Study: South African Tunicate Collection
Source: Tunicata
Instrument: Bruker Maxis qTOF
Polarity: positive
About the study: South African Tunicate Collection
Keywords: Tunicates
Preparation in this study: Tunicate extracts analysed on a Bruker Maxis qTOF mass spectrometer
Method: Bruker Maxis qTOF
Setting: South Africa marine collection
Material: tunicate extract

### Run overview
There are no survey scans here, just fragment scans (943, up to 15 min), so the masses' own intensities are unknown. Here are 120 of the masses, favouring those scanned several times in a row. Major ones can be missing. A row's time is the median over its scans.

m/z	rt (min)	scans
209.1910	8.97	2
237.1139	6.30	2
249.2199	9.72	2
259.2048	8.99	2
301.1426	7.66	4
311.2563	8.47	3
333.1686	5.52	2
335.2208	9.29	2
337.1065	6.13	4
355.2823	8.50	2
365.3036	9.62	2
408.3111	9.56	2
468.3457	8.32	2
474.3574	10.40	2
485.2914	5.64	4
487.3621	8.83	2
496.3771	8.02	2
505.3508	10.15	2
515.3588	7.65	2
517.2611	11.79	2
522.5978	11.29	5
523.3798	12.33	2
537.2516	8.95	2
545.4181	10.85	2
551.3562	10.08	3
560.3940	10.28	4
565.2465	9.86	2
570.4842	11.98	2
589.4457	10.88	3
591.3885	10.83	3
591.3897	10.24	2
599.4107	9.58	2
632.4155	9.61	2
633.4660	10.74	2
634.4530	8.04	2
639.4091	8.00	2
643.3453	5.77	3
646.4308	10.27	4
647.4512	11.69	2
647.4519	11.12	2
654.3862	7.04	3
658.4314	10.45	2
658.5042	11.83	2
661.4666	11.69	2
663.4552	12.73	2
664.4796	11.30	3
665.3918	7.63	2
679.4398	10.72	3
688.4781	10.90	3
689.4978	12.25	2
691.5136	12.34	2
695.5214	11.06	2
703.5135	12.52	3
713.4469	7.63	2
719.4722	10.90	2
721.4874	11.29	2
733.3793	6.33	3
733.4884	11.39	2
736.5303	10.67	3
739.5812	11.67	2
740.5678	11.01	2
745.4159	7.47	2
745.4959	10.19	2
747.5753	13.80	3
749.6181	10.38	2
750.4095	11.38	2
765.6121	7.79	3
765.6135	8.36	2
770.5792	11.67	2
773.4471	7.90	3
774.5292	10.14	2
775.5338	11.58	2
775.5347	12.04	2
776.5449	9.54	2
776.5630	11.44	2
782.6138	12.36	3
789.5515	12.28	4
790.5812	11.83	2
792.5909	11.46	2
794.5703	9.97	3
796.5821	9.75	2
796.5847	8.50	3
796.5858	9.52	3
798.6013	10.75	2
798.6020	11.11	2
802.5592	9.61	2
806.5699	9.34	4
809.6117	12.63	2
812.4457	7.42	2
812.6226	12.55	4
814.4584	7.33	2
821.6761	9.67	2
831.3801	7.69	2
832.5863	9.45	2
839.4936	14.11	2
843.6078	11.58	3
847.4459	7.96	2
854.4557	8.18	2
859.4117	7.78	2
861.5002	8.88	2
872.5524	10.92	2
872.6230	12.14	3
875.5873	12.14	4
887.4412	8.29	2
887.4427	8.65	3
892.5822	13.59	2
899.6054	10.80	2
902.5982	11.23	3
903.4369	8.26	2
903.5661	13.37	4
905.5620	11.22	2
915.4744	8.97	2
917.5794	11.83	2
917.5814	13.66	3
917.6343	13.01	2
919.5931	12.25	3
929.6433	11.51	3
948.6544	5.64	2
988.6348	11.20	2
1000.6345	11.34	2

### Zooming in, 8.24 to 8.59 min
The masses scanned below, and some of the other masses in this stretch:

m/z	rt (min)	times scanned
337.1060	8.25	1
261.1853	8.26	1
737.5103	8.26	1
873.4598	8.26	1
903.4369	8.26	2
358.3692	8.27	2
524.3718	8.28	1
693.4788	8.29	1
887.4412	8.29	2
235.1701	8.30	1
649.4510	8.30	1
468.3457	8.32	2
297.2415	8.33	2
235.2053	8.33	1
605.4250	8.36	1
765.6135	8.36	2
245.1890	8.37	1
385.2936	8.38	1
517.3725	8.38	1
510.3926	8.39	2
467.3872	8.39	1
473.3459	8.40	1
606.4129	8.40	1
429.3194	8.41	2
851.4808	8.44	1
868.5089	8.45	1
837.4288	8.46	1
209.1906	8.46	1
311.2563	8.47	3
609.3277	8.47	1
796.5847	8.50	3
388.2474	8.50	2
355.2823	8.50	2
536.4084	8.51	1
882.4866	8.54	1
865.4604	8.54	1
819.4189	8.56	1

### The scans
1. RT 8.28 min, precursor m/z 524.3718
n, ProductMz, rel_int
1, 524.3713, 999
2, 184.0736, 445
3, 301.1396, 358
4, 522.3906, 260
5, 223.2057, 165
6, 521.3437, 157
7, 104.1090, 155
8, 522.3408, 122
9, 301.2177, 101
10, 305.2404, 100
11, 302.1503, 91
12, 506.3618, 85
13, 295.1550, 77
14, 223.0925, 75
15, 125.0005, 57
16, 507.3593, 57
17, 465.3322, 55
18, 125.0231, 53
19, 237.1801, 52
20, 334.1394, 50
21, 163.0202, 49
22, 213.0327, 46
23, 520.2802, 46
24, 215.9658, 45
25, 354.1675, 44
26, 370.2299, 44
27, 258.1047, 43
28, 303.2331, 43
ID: Composition C26H55NO7P+; not identified further. Class: Glycerophospholipids.
Peak assignments:
  125.0005: C2H6O4P+
  125.0231: C6H5O3+
  184.0736: C5H15NO4P+
  223.2057: C15H27O+
  301.1396: C11H26O7P+
  354.1675: C14H29NO7P+
  465.3322: C24H50O6P+ (C2H5NO lost)
  506.3618: C26H53NO6P+ (H2O lost)
  524.3713: C26H55NO7P+ (precursor)

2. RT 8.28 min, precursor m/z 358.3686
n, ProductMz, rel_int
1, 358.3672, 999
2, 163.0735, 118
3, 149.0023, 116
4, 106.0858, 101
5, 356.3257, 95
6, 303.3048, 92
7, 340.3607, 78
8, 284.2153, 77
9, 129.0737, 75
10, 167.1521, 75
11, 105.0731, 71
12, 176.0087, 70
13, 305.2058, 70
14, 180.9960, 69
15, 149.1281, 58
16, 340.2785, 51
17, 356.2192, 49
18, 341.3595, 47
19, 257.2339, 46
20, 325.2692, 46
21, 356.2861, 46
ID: Best ion formula, uncertain: C22H48NO2+.

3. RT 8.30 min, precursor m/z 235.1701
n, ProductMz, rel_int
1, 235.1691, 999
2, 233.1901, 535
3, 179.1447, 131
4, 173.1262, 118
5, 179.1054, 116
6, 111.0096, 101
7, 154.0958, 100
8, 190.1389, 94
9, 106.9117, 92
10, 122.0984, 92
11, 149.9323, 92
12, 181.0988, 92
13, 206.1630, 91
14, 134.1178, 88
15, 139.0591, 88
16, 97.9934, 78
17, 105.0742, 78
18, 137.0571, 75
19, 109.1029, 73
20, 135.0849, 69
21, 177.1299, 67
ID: Best ion formula, uncertain: C15H23O2+. A better scan would help confirm this.

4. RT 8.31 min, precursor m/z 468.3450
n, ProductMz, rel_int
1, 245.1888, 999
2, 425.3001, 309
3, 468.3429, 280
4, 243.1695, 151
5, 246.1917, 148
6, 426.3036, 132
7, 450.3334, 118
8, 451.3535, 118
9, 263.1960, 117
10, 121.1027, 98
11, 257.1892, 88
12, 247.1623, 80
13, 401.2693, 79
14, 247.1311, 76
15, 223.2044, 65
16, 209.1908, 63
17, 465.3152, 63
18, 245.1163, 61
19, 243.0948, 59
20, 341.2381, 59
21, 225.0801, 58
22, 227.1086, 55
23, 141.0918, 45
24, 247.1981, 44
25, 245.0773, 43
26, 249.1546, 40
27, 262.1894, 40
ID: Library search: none. Formula: undetermined. Mass differences fit H2O to 450.3334. By mass alone: 121.1027 C9H13+.

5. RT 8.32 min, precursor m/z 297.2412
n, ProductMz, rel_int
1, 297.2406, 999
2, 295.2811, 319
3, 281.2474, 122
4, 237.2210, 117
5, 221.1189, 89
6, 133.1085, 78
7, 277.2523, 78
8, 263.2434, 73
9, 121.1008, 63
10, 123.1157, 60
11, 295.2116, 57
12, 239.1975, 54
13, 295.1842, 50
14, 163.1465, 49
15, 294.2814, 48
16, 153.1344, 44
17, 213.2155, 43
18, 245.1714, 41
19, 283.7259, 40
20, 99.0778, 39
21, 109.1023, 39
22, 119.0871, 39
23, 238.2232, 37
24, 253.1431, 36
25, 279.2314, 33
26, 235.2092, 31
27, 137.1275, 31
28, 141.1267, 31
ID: Best ion formula, uncertain: C18H33O3+.

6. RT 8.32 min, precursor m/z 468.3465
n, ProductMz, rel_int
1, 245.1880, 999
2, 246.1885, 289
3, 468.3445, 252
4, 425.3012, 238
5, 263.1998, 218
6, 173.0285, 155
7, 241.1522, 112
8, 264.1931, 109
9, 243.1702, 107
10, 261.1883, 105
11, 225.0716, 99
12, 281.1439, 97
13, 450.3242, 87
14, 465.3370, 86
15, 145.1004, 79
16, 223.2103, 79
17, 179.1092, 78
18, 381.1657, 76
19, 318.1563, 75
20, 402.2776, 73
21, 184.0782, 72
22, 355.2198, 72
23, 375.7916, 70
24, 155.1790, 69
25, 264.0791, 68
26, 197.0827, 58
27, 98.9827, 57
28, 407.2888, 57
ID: Best ion formula, uncertain: C30H46NO3+.

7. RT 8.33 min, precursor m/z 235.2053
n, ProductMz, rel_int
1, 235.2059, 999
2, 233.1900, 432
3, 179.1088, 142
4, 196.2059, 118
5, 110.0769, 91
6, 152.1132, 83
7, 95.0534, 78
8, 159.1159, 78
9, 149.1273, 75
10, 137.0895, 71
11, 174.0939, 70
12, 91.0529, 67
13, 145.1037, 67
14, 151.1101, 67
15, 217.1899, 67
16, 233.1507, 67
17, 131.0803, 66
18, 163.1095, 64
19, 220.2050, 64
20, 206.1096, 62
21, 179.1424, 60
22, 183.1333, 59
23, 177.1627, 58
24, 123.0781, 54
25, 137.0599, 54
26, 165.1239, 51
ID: Best ion formula, uncertain: C16H27O+.

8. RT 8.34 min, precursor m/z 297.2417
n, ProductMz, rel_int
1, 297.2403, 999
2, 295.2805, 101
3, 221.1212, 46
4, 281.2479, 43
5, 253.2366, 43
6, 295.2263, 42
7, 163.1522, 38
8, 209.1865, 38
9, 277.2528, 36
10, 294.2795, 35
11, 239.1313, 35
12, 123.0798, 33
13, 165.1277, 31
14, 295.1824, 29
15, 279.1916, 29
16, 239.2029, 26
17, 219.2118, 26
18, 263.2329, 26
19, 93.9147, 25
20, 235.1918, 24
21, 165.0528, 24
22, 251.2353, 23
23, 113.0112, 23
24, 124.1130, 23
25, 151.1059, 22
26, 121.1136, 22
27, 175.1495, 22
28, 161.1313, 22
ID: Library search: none. Formula: undetermined. Mass differences fit CH2O2 to 251.2353.

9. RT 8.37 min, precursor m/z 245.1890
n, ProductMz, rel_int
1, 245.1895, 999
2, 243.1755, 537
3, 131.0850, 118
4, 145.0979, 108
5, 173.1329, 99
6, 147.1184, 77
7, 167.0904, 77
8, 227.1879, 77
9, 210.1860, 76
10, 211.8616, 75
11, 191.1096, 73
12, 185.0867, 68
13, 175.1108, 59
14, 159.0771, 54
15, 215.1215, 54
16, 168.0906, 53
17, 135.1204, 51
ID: Best ion formula, uncertain: C15H26NaO+. This ion alone may not settle the call.

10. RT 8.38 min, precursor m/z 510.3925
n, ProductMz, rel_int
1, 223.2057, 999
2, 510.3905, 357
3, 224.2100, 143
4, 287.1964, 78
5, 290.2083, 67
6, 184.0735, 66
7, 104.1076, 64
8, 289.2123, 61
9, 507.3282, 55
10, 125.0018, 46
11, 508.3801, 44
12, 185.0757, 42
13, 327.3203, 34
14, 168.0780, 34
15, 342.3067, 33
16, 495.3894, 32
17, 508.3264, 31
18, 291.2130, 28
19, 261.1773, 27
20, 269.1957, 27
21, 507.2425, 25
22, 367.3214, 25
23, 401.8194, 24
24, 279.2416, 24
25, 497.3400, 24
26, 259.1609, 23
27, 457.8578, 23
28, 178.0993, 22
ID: Composition C26H57NO6P+; not identified further. Class: Glycerophospholipids.
Peak assignments:
  104.1076: C5H14NO+
  184.0735: C5H15NO4P+
  223.2057: C15H27O+
  510.3905: C26H57NO6P+ (precursor)

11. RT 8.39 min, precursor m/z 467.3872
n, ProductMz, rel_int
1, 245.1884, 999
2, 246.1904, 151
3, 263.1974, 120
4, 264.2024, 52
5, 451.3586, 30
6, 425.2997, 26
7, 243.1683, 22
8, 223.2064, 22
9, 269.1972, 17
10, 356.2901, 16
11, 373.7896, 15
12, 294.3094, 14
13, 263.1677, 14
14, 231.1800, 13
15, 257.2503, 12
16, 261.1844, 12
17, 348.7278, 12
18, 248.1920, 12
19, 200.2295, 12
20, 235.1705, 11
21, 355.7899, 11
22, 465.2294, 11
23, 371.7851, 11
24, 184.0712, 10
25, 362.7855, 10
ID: Best ion formula, uncertain: C30H52NaO2+.
Peak assignments:
  245.1884: C15H26NaO+
  263.1974: C15H28NaO2+

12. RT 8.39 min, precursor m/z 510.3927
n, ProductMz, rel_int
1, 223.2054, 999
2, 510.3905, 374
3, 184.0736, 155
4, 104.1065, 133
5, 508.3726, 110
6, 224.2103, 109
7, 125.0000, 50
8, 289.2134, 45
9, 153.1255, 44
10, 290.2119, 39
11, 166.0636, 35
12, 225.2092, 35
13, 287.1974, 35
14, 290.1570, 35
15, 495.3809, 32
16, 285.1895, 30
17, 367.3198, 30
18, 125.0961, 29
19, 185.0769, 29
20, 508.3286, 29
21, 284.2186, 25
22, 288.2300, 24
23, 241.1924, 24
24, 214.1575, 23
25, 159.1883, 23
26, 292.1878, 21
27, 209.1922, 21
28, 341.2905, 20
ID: A weak lead: LPC O-18:0, C26H56NO6P, [M+H]+.
Peak assignments:
  104.1065: C5H14NO+
  125.0000: C2H6O4P+
  184.0736: C5H15NO4P+
  223.2054: C15H27O+
  510.3905: C26H57NO6P+ (precursor)

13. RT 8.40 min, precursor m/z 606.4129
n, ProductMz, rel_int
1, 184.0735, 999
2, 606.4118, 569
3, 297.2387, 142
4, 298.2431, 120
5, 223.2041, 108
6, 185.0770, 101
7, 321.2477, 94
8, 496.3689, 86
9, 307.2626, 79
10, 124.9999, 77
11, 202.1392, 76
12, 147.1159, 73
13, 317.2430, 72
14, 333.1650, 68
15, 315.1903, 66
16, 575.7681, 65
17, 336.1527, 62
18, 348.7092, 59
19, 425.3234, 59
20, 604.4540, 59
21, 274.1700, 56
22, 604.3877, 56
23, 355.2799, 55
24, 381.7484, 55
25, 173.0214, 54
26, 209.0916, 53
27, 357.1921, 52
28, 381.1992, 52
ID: Probably PC 23:1, C31H60NO8P, as [M+H]+.
Peak assignments:
  124.9999: C2H6O4P+
  147.1159: C11H15+
  173.0214: C3H10O6P+
  184.0735: C5H15NO4P+
  307.2626: C20H35O2+
  425.3234: C25H45O5+
  606.4118: C31H61NO8P+ (precursor)

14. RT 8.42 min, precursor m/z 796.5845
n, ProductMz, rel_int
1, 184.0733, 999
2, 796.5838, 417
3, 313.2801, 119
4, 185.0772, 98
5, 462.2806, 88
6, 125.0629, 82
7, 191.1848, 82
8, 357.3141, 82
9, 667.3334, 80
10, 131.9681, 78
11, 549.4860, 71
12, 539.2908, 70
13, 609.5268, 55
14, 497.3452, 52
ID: Composition C45H83NO8P+; not identified further. Class: Glycerophospholipids.
Peak assignments:
  184.0733: C5H15NO4P+
  357.3141: C25H41O+
  549.4860: C35H65O4+
  796.5838: C45H83NO8P+ (precursor)

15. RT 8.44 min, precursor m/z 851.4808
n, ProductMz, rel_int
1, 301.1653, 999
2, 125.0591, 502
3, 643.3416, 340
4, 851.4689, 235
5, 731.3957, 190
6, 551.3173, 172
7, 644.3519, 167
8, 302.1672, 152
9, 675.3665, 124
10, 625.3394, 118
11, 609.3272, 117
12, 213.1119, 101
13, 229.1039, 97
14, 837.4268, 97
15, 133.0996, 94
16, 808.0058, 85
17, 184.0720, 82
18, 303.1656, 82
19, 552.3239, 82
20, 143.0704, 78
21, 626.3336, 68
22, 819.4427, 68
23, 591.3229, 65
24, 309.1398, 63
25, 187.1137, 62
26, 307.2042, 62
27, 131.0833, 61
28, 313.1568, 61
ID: Best ion formula, uncertain: C45H71O15+.
Peak assignments:
  125.0591: C7H9O2+
  143.0704: C7H11O3+
  213.1119: C11H17O4+
  301.1653: C15H25O6+
  307.2042: C22H27O+
  313.1568: C23H21O+
  591.3229: C25H51O15+
  609.3272: C32H49O11+
  625.3394: C29H53O14+
  731.3957: C40H59O12+
Structure candidates for C45H70O15 [M+H]+, most likely first:
  mandelalide I, CCCC(=O)OC1C(C)OC(OC2CC3CC(C)C=CC=CCC4OC(CC4C)C(O)CC4CC(O)(C(=O)O4)C(OC(=O)CCC)CC(C2)O3)C(OC)C1OC(=O)CCC, p=0.18
  none of these, p=0.82

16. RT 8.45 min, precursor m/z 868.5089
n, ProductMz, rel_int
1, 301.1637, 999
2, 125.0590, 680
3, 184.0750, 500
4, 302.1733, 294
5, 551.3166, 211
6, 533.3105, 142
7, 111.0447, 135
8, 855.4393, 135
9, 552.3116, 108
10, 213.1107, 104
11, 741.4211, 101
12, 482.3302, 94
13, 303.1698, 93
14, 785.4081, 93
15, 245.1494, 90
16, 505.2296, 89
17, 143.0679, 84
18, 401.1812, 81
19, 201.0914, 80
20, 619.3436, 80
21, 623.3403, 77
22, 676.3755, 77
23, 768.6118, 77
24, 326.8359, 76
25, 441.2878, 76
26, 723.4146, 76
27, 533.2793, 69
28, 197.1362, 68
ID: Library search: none. Formula: undetermined.

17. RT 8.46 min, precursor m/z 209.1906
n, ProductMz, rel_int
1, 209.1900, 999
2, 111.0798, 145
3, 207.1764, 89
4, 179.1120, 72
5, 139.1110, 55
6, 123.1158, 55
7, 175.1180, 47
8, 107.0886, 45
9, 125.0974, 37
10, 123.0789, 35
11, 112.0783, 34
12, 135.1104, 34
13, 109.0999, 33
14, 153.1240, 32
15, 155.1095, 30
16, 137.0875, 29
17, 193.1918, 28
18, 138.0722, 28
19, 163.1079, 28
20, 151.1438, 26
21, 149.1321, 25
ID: Best ion formula, uncertain: C14H25O+.

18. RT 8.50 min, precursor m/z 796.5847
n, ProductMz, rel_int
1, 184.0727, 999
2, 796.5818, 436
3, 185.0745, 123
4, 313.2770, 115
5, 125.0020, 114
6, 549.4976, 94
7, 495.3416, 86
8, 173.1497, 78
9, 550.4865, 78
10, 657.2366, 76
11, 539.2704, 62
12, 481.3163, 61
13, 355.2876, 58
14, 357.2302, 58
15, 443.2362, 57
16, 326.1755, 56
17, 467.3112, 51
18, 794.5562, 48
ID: Composition C45H83NO8P+; not identified further. Class: Glycerophospholipids.
Peak assignments:
  184.0727: C5H15NO4P+
  467.3112: C23H48O7P+
  495.3416: C25H52O7P+
  549.4976: C32H70O4P+
  550.4865: C34H64NO4+
  796.5818: C45H83NO8P+ (precursor)

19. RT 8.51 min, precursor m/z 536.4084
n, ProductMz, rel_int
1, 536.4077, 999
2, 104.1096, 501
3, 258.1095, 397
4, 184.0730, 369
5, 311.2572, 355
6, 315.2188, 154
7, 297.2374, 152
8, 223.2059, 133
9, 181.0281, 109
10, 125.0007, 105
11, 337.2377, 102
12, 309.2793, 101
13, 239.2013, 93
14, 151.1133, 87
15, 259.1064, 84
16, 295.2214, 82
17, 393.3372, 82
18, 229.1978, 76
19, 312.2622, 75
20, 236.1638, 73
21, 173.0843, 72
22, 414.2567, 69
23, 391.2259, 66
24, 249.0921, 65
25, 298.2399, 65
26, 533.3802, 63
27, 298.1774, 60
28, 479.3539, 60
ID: Best ion formula, uncertain: C28H59NO6P+.
Peak assignments:
  125.0007: C2H6O4P+
  151.1133: C10H15O+
  184.0730: C5H15NO4P+
  223.2059: C15H27O+
  236.1638: C14H22NO2+
  239.2013: C15H27O2+
  258.1095: C8H21NO6P+
  298.1774: C12H29NO5P+
  309.2793: C20H37O2+
  311.2572: C19H35O3+
  393.3372: C25H45O3+

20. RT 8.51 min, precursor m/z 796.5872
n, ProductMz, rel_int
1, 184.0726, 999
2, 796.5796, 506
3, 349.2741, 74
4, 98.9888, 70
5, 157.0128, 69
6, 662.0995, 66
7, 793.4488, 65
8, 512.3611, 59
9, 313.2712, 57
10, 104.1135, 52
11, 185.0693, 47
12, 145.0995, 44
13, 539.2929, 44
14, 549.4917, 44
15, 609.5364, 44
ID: Best ion formula, uncertain: C45H83NO8P+. Class: Glycerophospholipids.
Peak assignments:
  157.0128: C6H5O5+
  184.0726: C5H15NO4P+
  349.2741: C22H37O3+
  609.5364: C38H74O3P+
  796.5796: C45H83NO8P+ (precursor)

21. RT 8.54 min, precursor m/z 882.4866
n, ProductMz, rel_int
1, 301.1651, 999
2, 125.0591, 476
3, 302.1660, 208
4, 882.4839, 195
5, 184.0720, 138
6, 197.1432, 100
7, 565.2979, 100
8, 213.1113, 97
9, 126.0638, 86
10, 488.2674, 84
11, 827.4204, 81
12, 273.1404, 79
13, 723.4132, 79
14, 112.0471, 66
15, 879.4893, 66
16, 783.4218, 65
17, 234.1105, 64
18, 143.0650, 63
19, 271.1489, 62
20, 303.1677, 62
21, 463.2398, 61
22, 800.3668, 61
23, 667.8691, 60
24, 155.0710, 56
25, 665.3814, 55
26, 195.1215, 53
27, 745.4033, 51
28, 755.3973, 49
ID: Best ion formula, uncertain: C45H72NO16+.
Peak assignments:
  125.0591: C7H9O2+
  155.0710: C8H11O3+
  195.1215: C8H19O5+
  213.1113: C11H17O4+
  271.1489: C21H19+
  301.1651: C15H25O6+
  565.2979: C30H45O10+
  745.4033: C37H61O15+
  755.3973: C42H59O12+
  783.4218: C40H63O15+ (C5H9NO lost)
  882.4839: C45H72NO16+ (precursor)
Structure candidates for C45H68O16 [M+NH4]+, most likely first:
  mandelalide K, CCCC(=O)OC1C(C)OC(OC2CC3CC(C)C=CC=CCC4OC(CC4C)C(OC(C)=O)CC4CC(O)(C(=O)O4)C(OC(C)=O)CC(C2)O3)C(OC)C1OC(=O)CCC, p=0.38
  none of these, p=0.62

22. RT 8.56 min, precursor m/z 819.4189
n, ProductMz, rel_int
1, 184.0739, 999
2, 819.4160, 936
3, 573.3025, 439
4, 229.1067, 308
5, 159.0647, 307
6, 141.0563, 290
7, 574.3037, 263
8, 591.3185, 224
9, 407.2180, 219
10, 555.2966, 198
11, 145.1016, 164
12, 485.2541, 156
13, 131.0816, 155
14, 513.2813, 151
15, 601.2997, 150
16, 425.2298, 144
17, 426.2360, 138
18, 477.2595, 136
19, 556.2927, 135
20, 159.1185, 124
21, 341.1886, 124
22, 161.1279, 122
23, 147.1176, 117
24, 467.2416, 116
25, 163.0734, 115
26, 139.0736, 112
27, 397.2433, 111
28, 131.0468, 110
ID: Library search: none. Formula: undetermined. By mass alone: 147.1176 C11H15+, 145.1016 C11H13+.

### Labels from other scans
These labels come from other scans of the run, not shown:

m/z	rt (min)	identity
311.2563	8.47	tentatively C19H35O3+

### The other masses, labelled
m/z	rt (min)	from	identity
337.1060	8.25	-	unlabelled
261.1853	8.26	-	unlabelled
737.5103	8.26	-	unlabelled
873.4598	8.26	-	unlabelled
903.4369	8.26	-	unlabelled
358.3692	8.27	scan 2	tentatively C22H48NO2+
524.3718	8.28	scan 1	C26H55NO7P+
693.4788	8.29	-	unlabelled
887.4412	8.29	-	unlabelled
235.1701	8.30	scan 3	tentatively C15H23O2+
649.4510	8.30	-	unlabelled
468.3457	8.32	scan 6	tentatively C30H46NO3+
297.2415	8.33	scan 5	tentatively C18H33O3+
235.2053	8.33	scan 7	tentatively C16H27O+
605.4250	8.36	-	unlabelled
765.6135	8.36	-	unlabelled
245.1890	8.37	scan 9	tentatively C15H26NaO+
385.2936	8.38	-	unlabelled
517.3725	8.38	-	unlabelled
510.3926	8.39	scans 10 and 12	tentatively LPC O-18:0, C26H56NO6P [M+H]+
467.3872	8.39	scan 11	tentatively C30H52NaO2+
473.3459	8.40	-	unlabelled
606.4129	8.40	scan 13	likely PC 23:1, C31H60NO8P [M+H]+
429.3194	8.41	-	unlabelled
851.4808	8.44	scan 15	tentatively C45H71O15+
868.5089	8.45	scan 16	unlabelled
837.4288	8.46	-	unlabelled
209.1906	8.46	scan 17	tentatively C14H25O+
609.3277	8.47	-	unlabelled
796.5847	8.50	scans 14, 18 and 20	C45H83NO8P+
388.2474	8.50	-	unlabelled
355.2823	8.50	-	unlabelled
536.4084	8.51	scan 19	tentatively C28H59NO6P+
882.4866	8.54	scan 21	tentatively C45H72NO16+
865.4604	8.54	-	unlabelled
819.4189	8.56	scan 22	unlabelled